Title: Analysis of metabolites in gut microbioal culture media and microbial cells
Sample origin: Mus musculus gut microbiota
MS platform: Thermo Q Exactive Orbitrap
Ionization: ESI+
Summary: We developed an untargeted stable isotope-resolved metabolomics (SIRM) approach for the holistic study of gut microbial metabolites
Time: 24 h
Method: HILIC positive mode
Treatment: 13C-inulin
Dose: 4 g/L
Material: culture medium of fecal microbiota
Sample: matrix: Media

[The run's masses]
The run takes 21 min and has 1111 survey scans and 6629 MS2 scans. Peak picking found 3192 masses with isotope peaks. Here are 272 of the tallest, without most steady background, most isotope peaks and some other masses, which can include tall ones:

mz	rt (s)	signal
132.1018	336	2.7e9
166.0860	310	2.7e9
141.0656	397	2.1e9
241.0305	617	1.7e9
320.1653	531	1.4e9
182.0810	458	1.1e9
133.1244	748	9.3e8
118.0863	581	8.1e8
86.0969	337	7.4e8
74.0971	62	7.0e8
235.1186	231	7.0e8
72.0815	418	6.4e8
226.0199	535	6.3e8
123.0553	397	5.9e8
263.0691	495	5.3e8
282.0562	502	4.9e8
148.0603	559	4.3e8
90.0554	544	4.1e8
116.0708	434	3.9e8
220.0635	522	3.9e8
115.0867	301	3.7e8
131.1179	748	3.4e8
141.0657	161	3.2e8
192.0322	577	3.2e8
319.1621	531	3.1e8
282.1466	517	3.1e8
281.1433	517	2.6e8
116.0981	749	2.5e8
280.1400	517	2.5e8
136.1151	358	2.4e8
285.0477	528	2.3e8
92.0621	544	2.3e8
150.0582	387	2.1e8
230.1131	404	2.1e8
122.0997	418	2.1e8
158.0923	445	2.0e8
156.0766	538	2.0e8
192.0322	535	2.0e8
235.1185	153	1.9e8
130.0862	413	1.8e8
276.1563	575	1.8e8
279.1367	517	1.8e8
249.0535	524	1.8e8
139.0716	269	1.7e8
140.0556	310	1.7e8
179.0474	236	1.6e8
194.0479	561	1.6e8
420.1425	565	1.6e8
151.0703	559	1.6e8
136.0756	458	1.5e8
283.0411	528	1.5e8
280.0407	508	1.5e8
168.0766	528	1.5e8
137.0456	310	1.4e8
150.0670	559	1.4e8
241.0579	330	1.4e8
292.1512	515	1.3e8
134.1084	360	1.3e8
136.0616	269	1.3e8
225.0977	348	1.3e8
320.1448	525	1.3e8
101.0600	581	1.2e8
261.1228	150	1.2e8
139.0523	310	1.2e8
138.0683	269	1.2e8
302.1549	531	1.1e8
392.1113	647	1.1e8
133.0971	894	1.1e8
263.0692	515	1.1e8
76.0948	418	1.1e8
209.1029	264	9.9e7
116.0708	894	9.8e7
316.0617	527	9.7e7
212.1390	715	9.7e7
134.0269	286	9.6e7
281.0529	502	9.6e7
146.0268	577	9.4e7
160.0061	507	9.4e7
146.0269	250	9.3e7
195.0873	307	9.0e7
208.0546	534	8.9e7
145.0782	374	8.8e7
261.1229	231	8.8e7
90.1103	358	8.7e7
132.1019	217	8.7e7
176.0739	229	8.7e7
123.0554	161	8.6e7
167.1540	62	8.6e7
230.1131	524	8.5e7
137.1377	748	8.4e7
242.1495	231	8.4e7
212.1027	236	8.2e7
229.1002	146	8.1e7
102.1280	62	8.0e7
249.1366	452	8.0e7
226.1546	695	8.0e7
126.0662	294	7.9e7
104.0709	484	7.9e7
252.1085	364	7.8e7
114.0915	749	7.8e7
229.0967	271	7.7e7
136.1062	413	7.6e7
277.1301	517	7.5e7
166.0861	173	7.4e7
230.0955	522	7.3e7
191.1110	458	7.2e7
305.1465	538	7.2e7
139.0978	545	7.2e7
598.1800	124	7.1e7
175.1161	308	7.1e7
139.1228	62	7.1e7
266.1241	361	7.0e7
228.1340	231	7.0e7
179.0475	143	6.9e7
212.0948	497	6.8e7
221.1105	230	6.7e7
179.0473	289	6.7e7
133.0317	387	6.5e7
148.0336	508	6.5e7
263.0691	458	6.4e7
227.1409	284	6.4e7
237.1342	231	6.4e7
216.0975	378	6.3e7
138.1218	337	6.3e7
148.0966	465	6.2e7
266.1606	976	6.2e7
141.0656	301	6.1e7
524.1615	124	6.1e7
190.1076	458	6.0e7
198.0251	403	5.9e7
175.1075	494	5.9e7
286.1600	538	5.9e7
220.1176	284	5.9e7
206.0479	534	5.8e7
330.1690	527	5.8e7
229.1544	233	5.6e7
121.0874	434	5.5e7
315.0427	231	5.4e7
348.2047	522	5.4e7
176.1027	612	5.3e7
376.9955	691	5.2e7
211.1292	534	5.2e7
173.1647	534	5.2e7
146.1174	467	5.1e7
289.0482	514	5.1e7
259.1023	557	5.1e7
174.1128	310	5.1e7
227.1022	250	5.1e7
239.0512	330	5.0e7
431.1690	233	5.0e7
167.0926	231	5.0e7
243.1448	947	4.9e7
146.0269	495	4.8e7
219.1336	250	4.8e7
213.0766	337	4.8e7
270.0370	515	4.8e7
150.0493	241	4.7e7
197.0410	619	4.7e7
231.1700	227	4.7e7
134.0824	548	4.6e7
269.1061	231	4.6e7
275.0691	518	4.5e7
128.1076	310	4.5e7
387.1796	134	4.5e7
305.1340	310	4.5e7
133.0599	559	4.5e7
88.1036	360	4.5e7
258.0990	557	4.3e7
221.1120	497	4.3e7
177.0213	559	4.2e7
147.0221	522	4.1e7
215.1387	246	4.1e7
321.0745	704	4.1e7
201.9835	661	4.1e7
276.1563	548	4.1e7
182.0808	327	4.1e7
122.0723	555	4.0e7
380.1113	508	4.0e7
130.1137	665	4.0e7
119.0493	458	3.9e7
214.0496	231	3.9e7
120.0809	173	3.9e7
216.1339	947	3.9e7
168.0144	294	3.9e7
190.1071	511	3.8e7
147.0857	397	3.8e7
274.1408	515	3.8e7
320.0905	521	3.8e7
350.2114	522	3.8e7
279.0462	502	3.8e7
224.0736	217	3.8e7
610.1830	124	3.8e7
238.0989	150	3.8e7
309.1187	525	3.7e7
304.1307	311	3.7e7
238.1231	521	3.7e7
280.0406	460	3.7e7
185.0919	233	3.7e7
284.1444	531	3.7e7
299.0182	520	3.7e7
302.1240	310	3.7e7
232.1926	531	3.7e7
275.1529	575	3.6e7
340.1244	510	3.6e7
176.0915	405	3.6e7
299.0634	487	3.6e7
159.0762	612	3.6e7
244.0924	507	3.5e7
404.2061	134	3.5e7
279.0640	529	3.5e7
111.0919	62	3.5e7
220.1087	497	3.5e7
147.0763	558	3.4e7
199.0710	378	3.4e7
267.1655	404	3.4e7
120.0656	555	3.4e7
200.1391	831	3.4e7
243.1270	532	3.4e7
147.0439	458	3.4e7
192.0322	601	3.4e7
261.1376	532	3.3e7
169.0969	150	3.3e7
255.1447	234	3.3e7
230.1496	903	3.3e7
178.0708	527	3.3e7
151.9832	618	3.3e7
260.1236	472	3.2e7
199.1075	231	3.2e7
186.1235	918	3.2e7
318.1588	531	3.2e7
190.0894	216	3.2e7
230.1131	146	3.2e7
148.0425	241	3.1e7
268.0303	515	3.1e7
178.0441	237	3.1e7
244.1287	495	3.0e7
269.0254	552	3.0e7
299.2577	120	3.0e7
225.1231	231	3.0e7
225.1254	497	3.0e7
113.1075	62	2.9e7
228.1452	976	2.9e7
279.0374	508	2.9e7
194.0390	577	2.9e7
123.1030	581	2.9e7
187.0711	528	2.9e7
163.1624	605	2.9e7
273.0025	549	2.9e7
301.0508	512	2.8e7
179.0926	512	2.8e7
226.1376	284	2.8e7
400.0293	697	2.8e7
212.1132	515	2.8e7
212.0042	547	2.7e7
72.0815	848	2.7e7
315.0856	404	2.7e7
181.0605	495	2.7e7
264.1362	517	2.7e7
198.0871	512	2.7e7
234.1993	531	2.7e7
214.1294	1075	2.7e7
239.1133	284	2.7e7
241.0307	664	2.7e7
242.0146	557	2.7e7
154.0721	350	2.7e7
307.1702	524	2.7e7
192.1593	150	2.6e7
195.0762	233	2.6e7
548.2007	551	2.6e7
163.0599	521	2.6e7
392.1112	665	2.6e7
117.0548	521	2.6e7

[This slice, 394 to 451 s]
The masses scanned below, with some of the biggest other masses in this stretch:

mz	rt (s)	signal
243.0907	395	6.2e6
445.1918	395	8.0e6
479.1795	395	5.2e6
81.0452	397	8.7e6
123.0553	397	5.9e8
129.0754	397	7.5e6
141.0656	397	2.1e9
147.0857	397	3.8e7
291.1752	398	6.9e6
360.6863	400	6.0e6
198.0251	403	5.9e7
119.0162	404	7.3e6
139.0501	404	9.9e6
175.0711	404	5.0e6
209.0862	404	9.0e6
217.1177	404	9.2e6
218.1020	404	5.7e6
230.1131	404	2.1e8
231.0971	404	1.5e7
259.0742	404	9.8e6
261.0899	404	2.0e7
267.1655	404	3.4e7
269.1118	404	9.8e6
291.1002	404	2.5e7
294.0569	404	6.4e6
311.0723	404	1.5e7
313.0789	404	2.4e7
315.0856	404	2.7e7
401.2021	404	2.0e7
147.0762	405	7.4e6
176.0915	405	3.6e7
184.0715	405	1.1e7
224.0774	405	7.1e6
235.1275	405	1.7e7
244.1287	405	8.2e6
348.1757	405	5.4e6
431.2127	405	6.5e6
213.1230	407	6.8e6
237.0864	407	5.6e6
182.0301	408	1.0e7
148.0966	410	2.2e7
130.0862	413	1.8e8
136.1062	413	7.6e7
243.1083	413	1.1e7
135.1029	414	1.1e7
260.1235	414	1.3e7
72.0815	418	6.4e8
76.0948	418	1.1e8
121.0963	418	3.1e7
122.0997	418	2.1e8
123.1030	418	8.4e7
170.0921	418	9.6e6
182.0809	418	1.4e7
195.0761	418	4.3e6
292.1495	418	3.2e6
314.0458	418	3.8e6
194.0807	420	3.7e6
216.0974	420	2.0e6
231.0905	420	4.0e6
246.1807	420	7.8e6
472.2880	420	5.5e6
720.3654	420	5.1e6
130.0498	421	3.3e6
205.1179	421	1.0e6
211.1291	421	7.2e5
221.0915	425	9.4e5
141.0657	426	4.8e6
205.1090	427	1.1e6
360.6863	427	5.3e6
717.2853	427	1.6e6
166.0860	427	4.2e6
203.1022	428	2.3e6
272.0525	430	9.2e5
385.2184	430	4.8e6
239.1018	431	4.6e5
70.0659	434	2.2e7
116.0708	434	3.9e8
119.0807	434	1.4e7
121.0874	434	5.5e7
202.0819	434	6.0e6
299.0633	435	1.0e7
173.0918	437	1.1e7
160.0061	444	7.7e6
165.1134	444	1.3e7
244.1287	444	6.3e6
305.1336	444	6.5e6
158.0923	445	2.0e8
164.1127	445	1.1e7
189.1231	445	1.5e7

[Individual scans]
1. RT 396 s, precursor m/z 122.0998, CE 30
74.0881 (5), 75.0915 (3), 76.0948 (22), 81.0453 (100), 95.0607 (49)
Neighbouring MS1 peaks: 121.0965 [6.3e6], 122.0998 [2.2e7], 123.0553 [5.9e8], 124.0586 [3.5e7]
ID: Precursor loses CH2O2 to 76.0948. No formula scored well. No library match.

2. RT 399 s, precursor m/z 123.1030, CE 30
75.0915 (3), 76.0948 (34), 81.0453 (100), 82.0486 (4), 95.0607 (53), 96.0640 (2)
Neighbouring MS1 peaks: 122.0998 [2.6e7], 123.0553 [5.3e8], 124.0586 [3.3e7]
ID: No formula scored well. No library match. The spectrum may be mixed.

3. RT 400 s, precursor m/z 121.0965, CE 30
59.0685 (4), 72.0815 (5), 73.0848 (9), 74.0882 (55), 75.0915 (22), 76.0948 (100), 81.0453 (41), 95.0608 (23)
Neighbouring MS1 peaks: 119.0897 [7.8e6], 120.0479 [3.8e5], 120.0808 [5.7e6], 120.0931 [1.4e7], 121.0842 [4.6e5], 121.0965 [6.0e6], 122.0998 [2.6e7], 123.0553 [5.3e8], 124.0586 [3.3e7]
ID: No formula scored well. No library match.

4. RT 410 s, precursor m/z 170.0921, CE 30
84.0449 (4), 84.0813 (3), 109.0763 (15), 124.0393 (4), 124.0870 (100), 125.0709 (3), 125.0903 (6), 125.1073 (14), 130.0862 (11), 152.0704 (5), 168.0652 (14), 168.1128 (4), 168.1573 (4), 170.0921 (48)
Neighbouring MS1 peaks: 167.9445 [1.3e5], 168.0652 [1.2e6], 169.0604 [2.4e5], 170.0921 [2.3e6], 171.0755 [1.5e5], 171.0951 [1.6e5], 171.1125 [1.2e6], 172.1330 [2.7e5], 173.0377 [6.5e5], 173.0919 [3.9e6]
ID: Ion C7H12N3O2+, likely [M+H]+ of C7H11N3O2; structure open. (p = 0.90).
Assigned peaks: 109.0763 C6H9N2+ (CH3NO2 lost) | 124.0393 C6H6NO2+ (CH6N2 lost) | 124.0870 C6H10N3+ (CH2O2 lost) | 130.0862 C6H12NO2+ (CN2 lost) | 170.0921 C7H12N3O2+ precursor
Chance of each structure for C7H11N3O2 [M+H]+: 1-Methyl-L-histidine, Cn1cnc(CC(N)C(=O)O)c1, p=0.25 | N-Methylhistidine, CNC(Cc1cnc[nH]1)C(=O)O, p=0.05 | 2-amino-2-(5-ethyl-1H-imidazol-2-yl)acetic acid, CCc1cnc(C(N)C(=O)O)[nH]1, p=0.04 | not listed, p=0.66

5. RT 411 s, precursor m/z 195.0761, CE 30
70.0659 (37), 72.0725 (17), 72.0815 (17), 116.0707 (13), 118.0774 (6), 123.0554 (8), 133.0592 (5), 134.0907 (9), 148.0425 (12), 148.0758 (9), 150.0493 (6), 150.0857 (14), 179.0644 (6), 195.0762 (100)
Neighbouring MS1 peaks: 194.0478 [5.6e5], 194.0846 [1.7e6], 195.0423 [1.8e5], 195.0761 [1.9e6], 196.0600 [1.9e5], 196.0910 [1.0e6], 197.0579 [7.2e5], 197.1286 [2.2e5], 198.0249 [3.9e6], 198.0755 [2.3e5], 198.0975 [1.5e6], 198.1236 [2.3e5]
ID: Ion formula probably C9H11N2O3+.

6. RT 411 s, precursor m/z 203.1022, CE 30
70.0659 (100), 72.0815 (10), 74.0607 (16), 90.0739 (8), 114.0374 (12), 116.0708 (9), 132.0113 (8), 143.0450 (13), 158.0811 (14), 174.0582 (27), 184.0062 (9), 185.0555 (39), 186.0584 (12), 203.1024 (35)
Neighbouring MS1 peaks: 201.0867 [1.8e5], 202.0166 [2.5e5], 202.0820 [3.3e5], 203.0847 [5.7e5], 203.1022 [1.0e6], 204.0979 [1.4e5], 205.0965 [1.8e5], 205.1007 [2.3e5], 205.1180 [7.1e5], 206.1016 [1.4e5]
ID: Ion formula probably C8H15N2O4+. (p = 0.87). Class: Carboxylic acids and derivatives.
Assigned peaks: 70.0659 C4H8N+ | 72.0815 C4H10N+ | 74.0607 C3H8NO+ | 116.0708 C5H10NO2+ (C3H5NO2 lost) | 143.0450 C5H7N2O3+ (C3H8O lost) | 158.0811 C7H12NO3+ (CH3NO lost) | 203.1024 C8H15N2O4+ precursor

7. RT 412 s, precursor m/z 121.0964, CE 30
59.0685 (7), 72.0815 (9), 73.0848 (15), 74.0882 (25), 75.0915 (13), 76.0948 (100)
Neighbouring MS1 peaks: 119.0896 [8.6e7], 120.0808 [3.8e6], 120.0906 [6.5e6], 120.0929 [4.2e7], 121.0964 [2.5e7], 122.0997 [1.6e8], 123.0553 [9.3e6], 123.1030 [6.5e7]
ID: Precursor loses CH2O2 to 75.0915. By mass alone: 75.0915 C3H11N2+, 72.0815 C4H10N+. No formula scored well. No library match.

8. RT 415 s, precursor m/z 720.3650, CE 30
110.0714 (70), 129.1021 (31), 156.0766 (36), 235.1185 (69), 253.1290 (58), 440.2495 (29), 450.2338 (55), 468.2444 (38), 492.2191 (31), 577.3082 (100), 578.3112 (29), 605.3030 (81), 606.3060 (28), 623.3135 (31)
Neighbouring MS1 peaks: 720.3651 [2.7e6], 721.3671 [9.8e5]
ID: Ion C32H50N9O10+, likely [M+H]+ of C32H49N9O10; structure open. (p = 0.92). Class: Polypeptides.
Assigned peaks: 110.0714 C5H8N3+ | 129.1021 C6H13N2O+ | 156.0766 C6H10N3O2+ | 492.2191 C21H30N7O7+ | 577.3082 C26H41N8O7+ | 605.3030 C27H41N8O8+ | 623.3135 C27H43N8O9+ (C5H7NO lost)

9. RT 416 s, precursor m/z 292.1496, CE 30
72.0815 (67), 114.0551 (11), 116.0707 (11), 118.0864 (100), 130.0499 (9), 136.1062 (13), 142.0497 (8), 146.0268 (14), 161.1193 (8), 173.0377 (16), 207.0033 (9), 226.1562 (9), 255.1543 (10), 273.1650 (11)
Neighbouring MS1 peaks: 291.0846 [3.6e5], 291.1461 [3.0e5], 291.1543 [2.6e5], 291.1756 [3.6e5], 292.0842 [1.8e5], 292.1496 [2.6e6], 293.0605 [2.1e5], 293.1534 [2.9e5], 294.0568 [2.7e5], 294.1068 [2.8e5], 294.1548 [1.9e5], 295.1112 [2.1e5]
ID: By mass alone: 142.0497 C6H8NO3+, 130.0499 C5H8NO3+, 118.0864 C5H12NO2+, 116.0707 C5H10NO2+, 114.0551 C5H8NO2+, 72.0815 C4H10N+. Tentative formulas, best first: C11H22N3O6+, score 0.33. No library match.

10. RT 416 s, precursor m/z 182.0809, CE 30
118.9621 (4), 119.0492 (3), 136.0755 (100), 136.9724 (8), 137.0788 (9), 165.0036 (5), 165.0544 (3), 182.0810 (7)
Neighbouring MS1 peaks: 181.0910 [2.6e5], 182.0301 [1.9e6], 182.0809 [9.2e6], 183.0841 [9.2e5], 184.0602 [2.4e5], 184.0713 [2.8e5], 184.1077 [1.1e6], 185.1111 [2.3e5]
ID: Tentatively Tyrosine, NC(Cc1ccc(O)cc1)C(=O)O (C9H11NO3, [M+H]+). (p = 0.50). Class: Carboxylic acids and derivatives.
Assigned peaks: 136.0755 C8H10NO+ (CH2O2 lost) | 182.0810 C9H12NO3+ precursor
Chance of each structure for C9H11NO3 [M+H]+: Tyrosine, NC(Cc1ccc(O)cc1)C(=O)O, p=0.50 | not listed, p=0.50

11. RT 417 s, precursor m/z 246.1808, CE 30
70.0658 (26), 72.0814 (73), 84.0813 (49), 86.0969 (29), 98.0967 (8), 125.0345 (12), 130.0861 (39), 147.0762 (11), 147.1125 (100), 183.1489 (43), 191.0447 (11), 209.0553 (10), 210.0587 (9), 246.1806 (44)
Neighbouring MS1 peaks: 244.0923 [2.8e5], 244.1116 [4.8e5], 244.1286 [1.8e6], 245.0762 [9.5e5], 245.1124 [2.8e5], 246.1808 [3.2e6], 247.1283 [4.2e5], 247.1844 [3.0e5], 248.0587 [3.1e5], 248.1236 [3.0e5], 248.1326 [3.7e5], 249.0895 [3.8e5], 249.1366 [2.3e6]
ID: Ion C11H24N3O3+, likely [M+H]+ of C11H23N3O3; structure open. (p = 0.97). Class: Carboxylic acids and derivatives.
Assigned peaks: 70.0658 C4H8N+ | 72.0814 C4H10N+ | 84.0813 C5H10N+ | 86.0969 C5H12N+ | 98.0967 C6H12N+ | 125.0345 C5H5N2O2+ | 130.0861 C6H12NO2+ | 147.0762 C5H11N2O3+ (C6H13N lost) | 147.1125 C6H15N2O2+ (C5H9NO lost) | 183.1489 C10H19N2O+ (CH5NO2 lost) | 246.1806 C11H24N3O3+ precursor

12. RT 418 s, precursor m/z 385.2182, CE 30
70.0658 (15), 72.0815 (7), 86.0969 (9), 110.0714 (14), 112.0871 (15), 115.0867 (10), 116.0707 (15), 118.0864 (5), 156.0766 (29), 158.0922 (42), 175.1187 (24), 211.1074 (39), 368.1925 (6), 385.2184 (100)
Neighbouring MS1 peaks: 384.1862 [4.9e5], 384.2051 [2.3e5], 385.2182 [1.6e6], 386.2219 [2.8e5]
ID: Precursor loses NH3 to 368.1925. Tentative formulas, best first: C16H29N6O5+, score 0.75. Top candidate: [M+H]+ of C16H28N6O5. If C16H29N6O5+: fragments: 368.1925 C16H26N5O5+, 211.1074 C10H15N2O3+, 175.1187 C6H15N4O2+, 158.0922 C6H12N3O2+, 156.0766 C6H10N3O2+, 118.0864 C5H12NO2+, 116.0707 C5H10NO2+, 115.0867 C5H11N2O+, 112.0871 C5H10N3+, 110.0714 C5H8N3+, 86.0969 C5H12N+, 72.0815 C4H10N+, 70.0658 C4H8N+. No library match.

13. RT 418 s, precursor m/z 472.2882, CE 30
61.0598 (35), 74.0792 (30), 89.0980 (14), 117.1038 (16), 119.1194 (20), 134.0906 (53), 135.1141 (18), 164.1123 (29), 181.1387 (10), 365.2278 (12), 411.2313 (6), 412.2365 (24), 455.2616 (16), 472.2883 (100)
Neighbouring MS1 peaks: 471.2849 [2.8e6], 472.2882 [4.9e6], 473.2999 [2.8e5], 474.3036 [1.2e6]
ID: Precursor loses NH3 to 455.2616. No formula scored well. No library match.

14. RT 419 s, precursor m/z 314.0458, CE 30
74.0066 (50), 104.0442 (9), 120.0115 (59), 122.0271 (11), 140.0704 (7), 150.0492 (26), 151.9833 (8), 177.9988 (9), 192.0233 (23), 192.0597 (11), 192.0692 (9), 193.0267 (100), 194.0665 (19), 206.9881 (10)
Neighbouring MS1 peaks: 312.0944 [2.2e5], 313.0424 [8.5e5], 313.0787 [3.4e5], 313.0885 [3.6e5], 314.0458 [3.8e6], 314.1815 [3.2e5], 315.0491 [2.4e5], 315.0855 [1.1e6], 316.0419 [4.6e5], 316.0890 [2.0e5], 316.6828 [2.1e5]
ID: By mass alone: 140.0704 C7H10NO2+. No formula scored well. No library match.

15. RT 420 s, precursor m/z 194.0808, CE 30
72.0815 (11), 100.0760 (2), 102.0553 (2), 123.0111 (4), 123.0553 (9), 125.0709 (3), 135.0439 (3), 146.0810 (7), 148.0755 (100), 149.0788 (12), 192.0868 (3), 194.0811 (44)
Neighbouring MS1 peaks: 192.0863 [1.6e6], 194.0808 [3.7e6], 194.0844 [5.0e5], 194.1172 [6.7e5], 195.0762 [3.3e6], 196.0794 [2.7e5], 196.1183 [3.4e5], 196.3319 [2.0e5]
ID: The ion is C10H12NO3+. (p = 0.99).
Assigned peaks: 148.0755 C9H10NO+ (CH2O2 lost) | 194.0811 C10H12NO3+ precursor

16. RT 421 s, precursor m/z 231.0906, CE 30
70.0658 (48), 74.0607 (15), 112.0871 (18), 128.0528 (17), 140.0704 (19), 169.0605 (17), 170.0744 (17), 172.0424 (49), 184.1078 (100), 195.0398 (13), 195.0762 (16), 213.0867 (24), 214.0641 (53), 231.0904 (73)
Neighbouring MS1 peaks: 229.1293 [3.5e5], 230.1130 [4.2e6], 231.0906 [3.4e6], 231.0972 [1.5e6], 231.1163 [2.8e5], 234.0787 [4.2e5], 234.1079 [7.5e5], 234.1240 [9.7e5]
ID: C8H15N4O2S+ fits the precursor's mass; [M+H]+ of C8H14N4O2S. Structure not assigned.
Assigned peaks: 70.0658 C4H8N+ | 74.0607 C3H8NO+ | 112.0871 C5H10N3+ | 128.0528 C6H10NS+ | 140.0704 C7H10NO2+ (CH5N3S lost) | 170.0744 C7H12N3S+ (CH3NO2 lost) | 172.0424 C7H10NO2S+ (CH5N3 lost) | 184.1078 C8H14N3O2+ (HNS lost) | 214.0641 C8H12N3O2S+ (NH3 lost) | 231.0904 C8H15N4O2S+ precursor

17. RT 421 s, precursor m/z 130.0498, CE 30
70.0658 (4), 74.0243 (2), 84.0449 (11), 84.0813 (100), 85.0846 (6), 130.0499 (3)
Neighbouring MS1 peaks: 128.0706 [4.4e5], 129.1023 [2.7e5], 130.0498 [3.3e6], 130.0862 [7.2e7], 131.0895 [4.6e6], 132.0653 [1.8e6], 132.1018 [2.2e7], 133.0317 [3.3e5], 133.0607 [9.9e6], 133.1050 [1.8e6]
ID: Ion C5H8NO3+, likely [M+H]+ of C5H7NO3; structure open. Much of the strong signal is not assigned to this ion. The spectrum may be mixed.

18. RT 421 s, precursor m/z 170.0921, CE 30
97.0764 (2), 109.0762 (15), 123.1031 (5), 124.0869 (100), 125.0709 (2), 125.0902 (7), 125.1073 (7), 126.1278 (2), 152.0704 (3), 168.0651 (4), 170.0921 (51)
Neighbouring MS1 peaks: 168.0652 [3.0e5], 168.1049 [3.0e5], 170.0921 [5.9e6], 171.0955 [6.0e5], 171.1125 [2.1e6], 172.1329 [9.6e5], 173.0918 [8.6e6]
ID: Neutral formula C7H11N3O2 ([M+H]+); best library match 1-Methyl-L-histidine, SMILES Cn1cnc(CC(N)C(=O)O)c1. The isomer 3-methylhistidine (Cn1cncc1CC(N)C(=O)O) fits about as well. Class: Carboxylic acids and derivatives.
Assigned peaks: 97.0764 C5H9N2+ (C2H3NO2 lost) | 109.0762 C6H9N2+ (CH3NO2 lost) | 124.0869 C6H10N3+ (CH2O2 lost) | 125.0709 C6H9N2O+ (CH3NO lost) | 170.0921 C7H12N3O2+ precursor

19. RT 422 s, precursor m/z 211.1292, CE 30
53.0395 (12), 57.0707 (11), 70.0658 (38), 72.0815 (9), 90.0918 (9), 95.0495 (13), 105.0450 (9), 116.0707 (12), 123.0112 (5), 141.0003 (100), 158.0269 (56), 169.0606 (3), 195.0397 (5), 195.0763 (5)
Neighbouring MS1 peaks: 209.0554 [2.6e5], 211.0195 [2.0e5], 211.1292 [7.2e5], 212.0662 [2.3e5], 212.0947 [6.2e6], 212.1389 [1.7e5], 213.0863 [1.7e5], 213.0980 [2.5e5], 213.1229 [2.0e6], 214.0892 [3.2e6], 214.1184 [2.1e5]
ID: By mass alone: 90.0918 C4H12NO+, 72.0815 C4H10N+. No formula scored well. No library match.

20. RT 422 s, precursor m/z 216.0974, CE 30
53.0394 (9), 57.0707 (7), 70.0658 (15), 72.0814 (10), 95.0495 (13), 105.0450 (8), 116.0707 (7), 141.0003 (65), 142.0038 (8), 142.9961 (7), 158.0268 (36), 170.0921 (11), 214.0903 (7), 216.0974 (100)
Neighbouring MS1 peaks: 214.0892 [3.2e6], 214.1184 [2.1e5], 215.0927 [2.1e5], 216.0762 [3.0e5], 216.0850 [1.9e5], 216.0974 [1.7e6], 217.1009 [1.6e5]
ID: Ion formula probably C8H14N3O4+. The call may need more than this one scan.

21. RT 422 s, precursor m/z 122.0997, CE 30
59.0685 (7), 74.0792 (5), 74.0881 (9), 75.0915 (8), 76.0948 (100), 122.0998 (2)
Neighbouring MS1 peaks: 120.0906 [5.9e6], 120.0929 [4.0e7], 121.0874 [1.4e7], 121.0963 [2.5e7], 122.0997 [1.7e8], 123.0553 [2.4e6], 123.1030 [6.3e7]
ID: Precursor loses CH2O2 to 76.0948. No formula scored well. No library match.

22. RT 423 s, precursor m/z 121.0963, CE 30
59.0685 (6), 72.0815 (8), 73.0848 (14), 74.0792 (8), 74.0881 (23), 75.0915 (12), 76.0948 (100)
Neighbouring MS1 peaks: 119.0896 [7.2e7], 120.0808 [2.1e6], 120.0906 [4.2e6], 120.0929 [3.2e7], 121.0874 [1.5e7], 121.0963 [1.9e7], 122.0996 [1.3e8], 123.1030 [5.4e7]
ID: Precursor loses CH2O2 to 75.0915. By mass alone: 75.0915 C3H11N2+, 72.0815 C4H10N+. No formula scored well. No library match.

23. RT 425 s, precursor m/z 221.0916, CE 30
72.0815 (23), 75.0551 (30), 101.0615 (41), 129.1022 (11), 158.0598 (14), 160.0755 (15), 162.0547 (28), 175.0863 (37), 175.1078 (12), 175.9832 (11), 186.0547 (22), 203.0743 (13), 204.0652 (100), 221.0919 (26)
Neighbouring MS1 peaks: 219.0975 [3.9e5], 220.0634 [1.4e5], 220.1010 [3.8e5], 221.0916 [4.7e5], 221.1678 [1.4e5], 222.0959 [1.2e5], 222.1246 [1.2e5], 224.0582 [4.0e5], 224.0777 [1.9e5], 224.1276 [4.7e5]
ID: The ion is C11H13N2O3+. (p = 1.00).
Assigned peaks: 75.0551 C2H7N2O+ | 158.0598 C10H8NO+ (CH5NO2 lost) | 160.0755 C10H10NO+ (CH3NO2 lost) | 162.0547 C9H8NO2+ (C2H5NO lost) | 175.0863 C10H11N2O+ (CH2O2 lost) | 186.0547 C11H8NO2+ (H2O + NH3 lost) | 204.0652 C11H10NO3+ (NH3 lost) | 221.0919 C11H13N2O3+ precursor
Chance of each structure for C11H12N2O3 [M+H]+: 5-hydroxy-l-tryptophan, NC(Cc1c[nH]c2ccc(O)cc12)C(=O)O, p=0.25 | not listed, p=0.75

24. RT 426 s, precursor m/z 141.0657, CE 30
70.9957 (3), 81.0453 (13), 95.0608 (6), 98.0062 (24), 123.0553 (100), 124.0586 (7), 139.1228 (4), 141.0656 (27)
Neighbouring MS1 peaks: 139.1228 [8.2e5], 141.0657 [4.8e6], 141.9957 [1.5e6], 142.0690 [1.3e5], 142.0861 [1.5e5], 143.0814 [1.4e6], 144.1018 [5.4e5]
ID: Ion C6H9N2O2+, likely [M+H]+ of C6H8N2O2; structure open. (p = 0.96).
Assigned peaks: 81.0453 C4H5N2+ (C2H4O2 lost) | 95.0608 C5H7N2+ (CH2O2 lost) | 123.0553 C6H7N2O+ (H2O lost) | 141.0656 C6H9N2O2+ precursor
Chance of each structure for C6H8N2O2 [M+H]+: imidazole propionate, O=C(O)CCc1c[nH]cn1, p=0.21 | not listed, p=0.79

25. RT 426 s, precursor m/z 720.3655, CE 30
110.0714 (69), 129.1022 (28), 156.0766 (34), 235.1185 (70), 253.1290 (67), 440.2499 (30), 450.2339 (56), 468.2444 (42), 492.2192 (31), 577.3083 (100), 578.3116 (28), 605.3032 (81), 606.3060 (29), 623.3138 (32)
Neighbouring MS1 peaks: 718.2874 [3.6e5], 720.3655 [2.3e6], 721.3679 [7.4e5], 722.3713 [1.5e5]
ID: Ion C32H50N9O10+, likely [M+H]+ of C32H49N9O10; structure open. (p = 0.92). Class: Polypeptides.
Assigned peaks: 110.0714 C5H8N3+ | 129.1022 C6H13N2O+ | 156.0766 C6H10N3O2+ | 492.2192 C21H30N7O7+ | 577.3083 C26H41N8O7+ | 605.3032 C27H41N8O8+ | 623.3138 C27H43N8O9+ (C5H7NO lost)

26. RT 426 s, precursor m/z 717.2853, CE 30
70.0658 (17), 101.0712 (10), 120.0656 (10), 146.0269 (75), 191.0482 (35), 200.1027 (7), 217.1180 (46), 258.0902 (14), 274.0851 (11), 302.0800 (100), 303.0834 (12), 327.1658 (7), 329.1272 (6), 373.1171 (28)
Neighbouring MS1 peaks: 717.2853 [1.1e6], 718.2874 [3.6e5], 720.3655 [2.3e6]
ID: By mass alone: 120.0656 C4H10NO3+, 101.0712 C4H9N2O+, 70.0658 C4H8N+. Commonly read as 70.0658 (proline immonium), though other structures fit. Tentative formulas, best first: C27H49N4O16S+, score 0.45. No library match.

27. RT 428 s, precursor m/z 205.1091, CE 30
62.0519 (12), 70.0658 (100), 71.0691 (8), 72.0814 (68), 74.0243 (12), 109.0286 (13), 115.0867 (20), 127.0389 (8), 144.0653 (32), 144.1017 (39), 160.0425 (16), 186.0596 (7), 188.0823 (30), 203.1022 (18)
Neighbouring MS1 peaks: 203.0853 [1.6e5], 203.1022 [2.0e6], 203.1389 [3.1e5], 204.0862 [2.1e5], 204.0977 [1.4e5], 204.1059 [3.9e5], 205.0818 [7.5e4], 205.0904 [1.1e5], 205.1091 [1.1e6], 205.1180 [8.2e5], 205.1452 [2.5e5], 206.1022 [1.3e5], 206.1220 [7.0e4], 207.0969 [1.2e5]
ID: By mass alone: 144.1017 C7H14NO2+, 115.0867 C5H11N2O+, 72.0814 C4H10N+, 70.0658 C4H8N+. Commonly read as 70.0658 (proline immonium), though other structures fit. No formula scored well. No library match. The spectrum may be mixed.

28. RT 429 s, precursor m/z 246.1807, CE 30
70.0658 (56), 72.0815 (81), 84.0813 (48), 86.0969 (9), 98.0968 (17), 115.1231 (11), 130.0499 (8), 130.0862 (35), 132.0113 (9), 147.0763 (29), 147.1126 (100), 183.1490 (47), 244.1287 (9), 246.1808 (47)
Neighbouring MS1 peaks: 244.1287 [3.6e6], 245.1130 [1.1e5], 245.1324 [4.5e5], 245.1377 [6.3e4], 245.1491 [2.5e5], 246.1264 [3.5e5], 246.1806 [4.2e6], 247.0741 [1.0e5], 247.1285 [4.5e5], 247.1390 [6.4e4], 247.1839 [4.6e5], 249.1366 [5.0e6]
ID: Ion C11H24N3O3+, likely [M+H]+ of C11H23N3O3; structure open. (p = 0.98). Class: Carboxylic acids and derivatives.
Assigned peaks: 70.0658 C4H8N+ | 72.0815 C4H10N+ | 84.0813 C5H10N+ | 86.0969 C5H12N+ | 98.0968 C6H12N+ | 115.1231 C6H15N2+ | 130.0499 C5H8NO3+ | 130.0862 C6H12NO2+ | 147.0763 C5H11N2O3+ (C6H13N lost) | 147.1126 C6H15N2O2+ (C5H9NO lost) | 183.1490 C10H19N2O+ (CH5NO2 lost) | 246.1808 C11H24N3O3+ precursor

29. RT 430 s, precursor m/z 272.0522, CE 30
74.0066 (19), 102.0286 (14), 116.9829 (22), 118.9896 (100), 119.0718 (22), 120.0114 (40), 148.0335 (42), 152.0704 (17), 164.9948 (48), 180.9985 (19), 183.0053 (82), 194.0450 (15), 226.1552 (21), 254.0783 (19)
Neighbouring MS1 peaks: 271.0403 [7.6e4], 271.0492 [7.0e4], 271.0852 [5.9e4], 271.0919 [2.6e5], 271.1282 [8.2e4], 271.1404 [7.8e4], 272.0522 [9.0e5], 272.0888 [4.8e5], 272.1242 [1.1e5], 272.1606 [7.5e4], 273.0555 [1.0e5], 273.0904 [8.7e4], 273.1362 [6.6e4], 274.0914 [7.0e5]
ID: By mass alone: 152.0704 C8H10NO2+. Tentative formulas, best first: C7H15NO8P+, score 0.32. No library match.

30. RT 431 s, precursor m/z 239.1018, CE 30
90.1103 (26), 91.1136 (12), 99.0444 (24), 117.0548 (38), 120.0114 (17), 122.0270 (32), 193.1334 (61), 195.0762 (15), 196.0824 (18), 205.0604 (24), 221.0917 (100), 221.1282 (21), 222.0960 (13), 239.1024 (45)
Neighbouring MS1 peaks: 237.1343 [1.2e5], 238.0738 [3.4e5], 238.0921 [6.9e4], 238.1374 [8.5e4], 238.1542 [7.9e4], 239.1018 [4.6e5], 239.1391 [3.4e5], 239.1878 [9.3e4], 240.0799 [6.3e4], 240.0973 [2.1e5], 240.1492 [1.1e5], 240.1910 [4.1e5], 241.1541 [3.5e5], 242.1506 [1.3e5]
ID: Precursor loses H2O to 221.0917. By mass alone: 117.0548 C5H9O3+, 99.0444 C5H7O2+. No formula scored well. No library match.

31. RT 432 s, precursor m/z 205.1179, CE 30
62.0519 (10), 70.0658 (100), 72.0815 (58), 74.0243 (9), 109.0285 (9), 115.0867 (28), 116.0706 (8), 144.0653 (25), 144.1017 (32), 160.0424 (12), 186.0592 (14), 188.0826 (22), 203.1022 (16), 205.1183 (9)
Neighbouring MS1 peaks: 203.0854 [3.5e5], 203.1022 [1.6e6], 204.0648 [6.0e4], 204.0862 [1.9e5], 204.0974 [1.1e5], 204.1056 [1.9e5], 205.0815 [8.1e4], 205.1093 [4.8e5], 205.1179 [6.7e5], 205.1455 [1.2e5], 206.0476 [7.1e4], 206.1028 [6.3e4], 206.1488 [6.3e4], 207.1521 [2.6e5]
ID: The ion is C8H17N2O4+. (p = 0.97).
Assigned peaks: 70.0658 C4H8N+ | 72.0815 C4H10N+ | 74.0243 C2H4NO2+ | 109.0285 C6H5O2+ | 115.0867 C5H11N2O+ (C3H6O3 lost) | 116.0706 C5H10NO2+ (C3H7NO2 lost) | 144.0653 C6H10NO3+ (C2H7NO lost) | 144.1017 C7H14NO2+ (CH3NO2 lost) | 205.1183 C8H17N2O4+ precursor

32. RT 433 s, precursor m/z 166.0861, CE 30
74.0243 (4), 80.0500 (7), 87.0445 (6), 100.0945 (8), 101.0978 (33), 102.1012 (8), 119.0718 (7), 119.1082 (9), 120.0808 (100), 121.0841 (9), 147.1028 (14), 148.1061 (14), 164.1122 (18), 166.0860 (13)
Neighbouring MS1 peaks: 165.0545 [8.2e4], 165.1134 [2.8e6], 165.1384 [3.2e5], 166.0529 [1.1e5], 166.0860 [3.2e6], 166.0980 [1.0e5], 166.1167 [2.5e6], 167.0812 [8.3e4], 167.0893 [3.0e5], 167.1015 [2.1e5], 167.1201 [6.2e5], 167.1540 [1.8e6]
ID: The ion is C9H12NO2+. (p = 1.00).
Assigned peaks: 74.0243 C2H4NO2+ (C7H8 lost) | 80.0500 C5H6N+ (C4H6O2 lost) | 87.0445 C4H7O2+ (C5H5N lost) | 120.0808 C8H10N+ (CH2O2 lost) | 166.0860 C9H12NO2+ precursor
Chance of each structure: Cinnamic acid, O=C(O)C=Cc1ccccc1 as [M+NH4]+, p=0.25 | Phenylalanine, NC(Cc1ccccc1)C(=O)O as [M+H]+, p=0.08 | not listed, p=0.67

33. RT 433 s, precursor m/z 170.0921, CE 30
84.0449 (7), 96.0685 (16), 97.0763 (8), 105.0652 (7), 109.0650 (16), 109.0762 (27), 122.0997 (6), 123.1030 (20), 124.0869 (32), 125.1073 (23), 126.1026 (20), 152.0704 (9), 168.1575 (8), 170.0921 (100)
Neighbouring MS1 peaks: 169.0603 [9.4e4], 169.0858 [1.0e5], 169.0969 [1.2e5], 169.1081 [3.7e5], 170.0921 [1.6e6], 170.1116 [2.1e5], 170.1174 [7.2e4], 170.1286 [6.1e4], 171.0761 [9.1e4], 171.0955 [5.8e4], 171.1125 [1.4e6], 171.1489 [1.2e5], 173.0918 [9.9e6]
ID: Ion C7H12N3O2+, likely [M+H]+ of C7H11N3O2; structure open. (p = 0.98).
Assigned peaks: 84.0449 C4H6NO+ (C3H6N2O lost) | 97.0763 C5H9N2+ (C2H3NO2 lost) | 105.0652 C3H9N2O2+ (C4H3N lost) | 109.0762 C6H9N2+ (CH3NO2 lost) | 124.0869 C6H10N3+ (CH2O2 lost) | 126.1026 C6H12N3+ (CO2 lost) | 170.0921 C7H12N3O2+ precursor
Chance of each structure for C7H11N3O2 [M+H]+: 3-methylhistidine, Cn1cncc1CC(N)C(=O)O, p=0.14 | 1-Methyl-L-histidine, Cn1cnc(CC(N)C(=O)O)c1, p=0.10 | not listed, p=0.76

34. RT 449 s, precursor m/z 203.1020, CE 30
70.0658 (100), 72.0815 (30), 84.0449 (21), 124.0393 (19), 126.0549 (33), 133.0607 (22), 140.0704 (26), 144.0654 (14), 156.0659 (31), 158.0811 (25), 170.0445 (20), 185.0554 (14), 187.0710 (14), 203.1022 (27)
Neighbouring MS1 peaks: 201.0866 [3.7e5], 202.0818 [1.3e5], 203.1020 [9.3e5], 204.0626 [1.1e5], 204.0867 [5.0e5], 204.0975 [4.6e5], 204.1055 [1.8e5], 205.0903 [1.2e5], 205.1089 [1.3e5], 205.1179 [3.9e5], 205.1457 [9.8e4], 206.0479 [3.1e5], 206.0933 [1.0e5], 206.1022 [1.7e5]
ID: Ion C8H15N2O4+, likely [M+H]+ of C8H14N2O4; structure open. (p = 0.84).
Assigned peaks: 70.0658 C4H8N+ | 72.0815 C4H10N+ | 84.0449 C4H6NO+ | 124.0393 C6H6NO2+ | 126.0549 C6H8NO2+ (C2H7NO2 lost) | 133.0607 C4H9N2O3+ (C4H6O lost) | 140.0704 C7H10NO2+ (CH5NO2 lost) | 144.0654 C6H10NO3+ (C2H5NO lost) | 156.0659 C7H10NO3+ (CH5NO lost) | 158.0811 C7H12NO3+ (CH3NO lost) | 187.0710 C7H11N2O4+ (CH4 lost) | 203.1022 C8H15N2O4+ precursor

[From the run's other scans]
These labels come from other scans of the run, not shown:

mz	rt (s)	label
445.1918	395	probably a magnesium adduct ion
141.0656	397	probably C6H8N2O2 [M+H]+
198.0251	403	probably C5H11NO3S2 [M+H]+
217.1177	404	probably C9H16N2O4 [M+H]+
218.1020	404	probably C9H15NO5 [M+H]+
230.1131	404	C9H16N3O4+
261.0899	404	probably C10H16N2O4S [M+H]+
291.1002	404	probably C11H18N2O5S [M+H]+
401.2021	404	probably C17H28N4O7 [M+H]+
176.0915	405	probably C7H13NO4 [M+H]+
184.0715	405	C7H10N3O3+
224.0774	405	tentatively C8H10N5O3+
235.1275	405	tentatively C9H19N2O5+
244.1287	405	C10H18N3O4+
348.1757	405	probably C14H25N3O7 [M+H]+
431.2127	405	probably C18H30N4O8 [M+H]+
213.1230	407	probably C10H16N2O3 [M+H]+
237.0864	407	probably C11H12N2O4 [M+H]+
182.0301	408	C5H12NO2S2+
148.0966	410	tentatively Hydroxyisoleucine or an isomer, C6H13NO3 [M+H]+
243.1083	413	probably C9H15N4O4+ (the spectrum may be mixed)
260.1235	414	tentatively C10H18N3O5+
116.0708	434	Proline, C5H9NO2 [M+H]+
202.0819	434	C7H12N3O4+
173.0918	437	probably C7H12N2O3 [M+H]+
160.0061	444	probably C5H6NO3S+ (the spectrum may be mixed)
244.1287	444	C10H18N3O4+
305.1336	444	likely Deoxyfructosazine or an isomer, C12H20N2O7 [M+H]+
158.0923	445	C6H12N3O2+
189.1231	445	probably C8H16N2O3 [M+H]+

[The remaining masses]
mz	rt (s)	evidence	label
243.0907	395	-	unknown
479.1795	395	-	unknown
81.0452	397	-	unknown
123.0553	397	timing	probably [M+H-H2O]+ of the molecule that gives 141.0656 (C6H8N2O2)
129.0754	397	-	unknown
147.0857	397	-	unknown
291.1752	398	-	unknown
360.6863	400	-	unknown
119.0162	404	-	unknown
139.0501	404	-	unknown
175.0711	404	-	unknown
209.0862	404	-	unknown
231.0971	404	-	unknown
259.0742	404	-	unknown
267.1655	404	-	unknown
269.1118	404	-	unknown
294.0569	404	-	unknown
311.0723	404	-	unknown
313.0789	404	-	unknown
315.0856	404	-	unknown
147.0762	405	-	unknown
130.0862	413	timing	probably [M+H-H2O]+ of the molecule that gives 148.0966 (tentatively Hydroxyisoleucine or an isomer)
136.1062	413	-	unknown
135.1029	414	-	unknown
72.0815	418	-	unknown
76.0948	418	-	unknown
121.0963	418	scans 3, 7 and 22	unknown
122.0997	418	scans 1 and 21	unknown
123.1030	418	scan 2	unknown
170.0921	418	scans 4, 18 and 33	putatively 1-Methyl-L-histidine or an isomer, C7H11N3O2 [M+H]+
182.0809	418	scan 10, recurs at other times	tentatively Tyrosine, C9H11NO3 [M+H]+ (perhaps background, or a peak's tail)
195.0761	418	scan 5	tentatively C9H11N2O3+
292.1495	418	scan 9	unknown
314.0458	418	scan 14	unknown
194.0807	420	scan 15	C10H12NO3+
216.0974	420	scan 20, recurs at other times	tentatively C8H14N3O4+ (perhaps background, or a peak's tail)
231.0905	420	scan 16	probably C8H14N4O2S [M+H]+
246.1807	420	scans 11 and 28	probably C11H23N3O3 [M+H]+
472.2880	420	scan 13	unknown
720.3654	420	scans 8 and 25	probably C32H49N9O10 [M+H]+
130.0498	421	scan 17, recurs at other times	probably C5H7NO3 [M+H]+ (the spectrum may be mixed) (perhaps background, or a peak's tail)
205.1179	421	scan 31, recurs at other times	C8H17N2O4+ (perhaps background, or a peak's tail)
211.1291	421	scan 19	unknown
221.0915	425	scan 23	C11H13N2O3+
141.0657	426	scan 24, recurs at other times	probably C6H8N2O2 [M+H]+ (perhaps background, or a peak's tail)
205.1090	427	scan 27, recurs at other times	unknown (perhaps background, or a peak's tail)
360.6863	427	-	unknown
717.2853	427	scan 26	unknown
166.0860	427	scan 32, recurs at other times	C9H12NO2+ (perhaps background, or a peak's tail)
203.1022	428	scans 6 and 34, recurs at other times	probably C8H14N2O4 [M+H]+ (perhaps background, or a peak's tail)
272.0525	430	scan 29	unknown
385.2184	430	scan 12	unknown
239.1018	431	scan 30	unknown
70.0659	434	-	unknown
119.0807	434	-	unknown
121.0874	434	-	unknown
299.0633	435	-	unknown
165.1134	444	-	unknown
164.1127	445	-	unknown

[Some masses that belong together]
- At 397 s, 2 masses probably come from one molecule, C6H8N2O2: 141.0656 [M+H]+ and 123.0553 [M+H-H2O]+.
- At 410 s, 2 masses probably come from one molecule, tentatively Hydroxyisoleucine or an isomer (C6H13NO3): 148.0966 [M+H]+ and 130.0862 [M+H-H2O]+.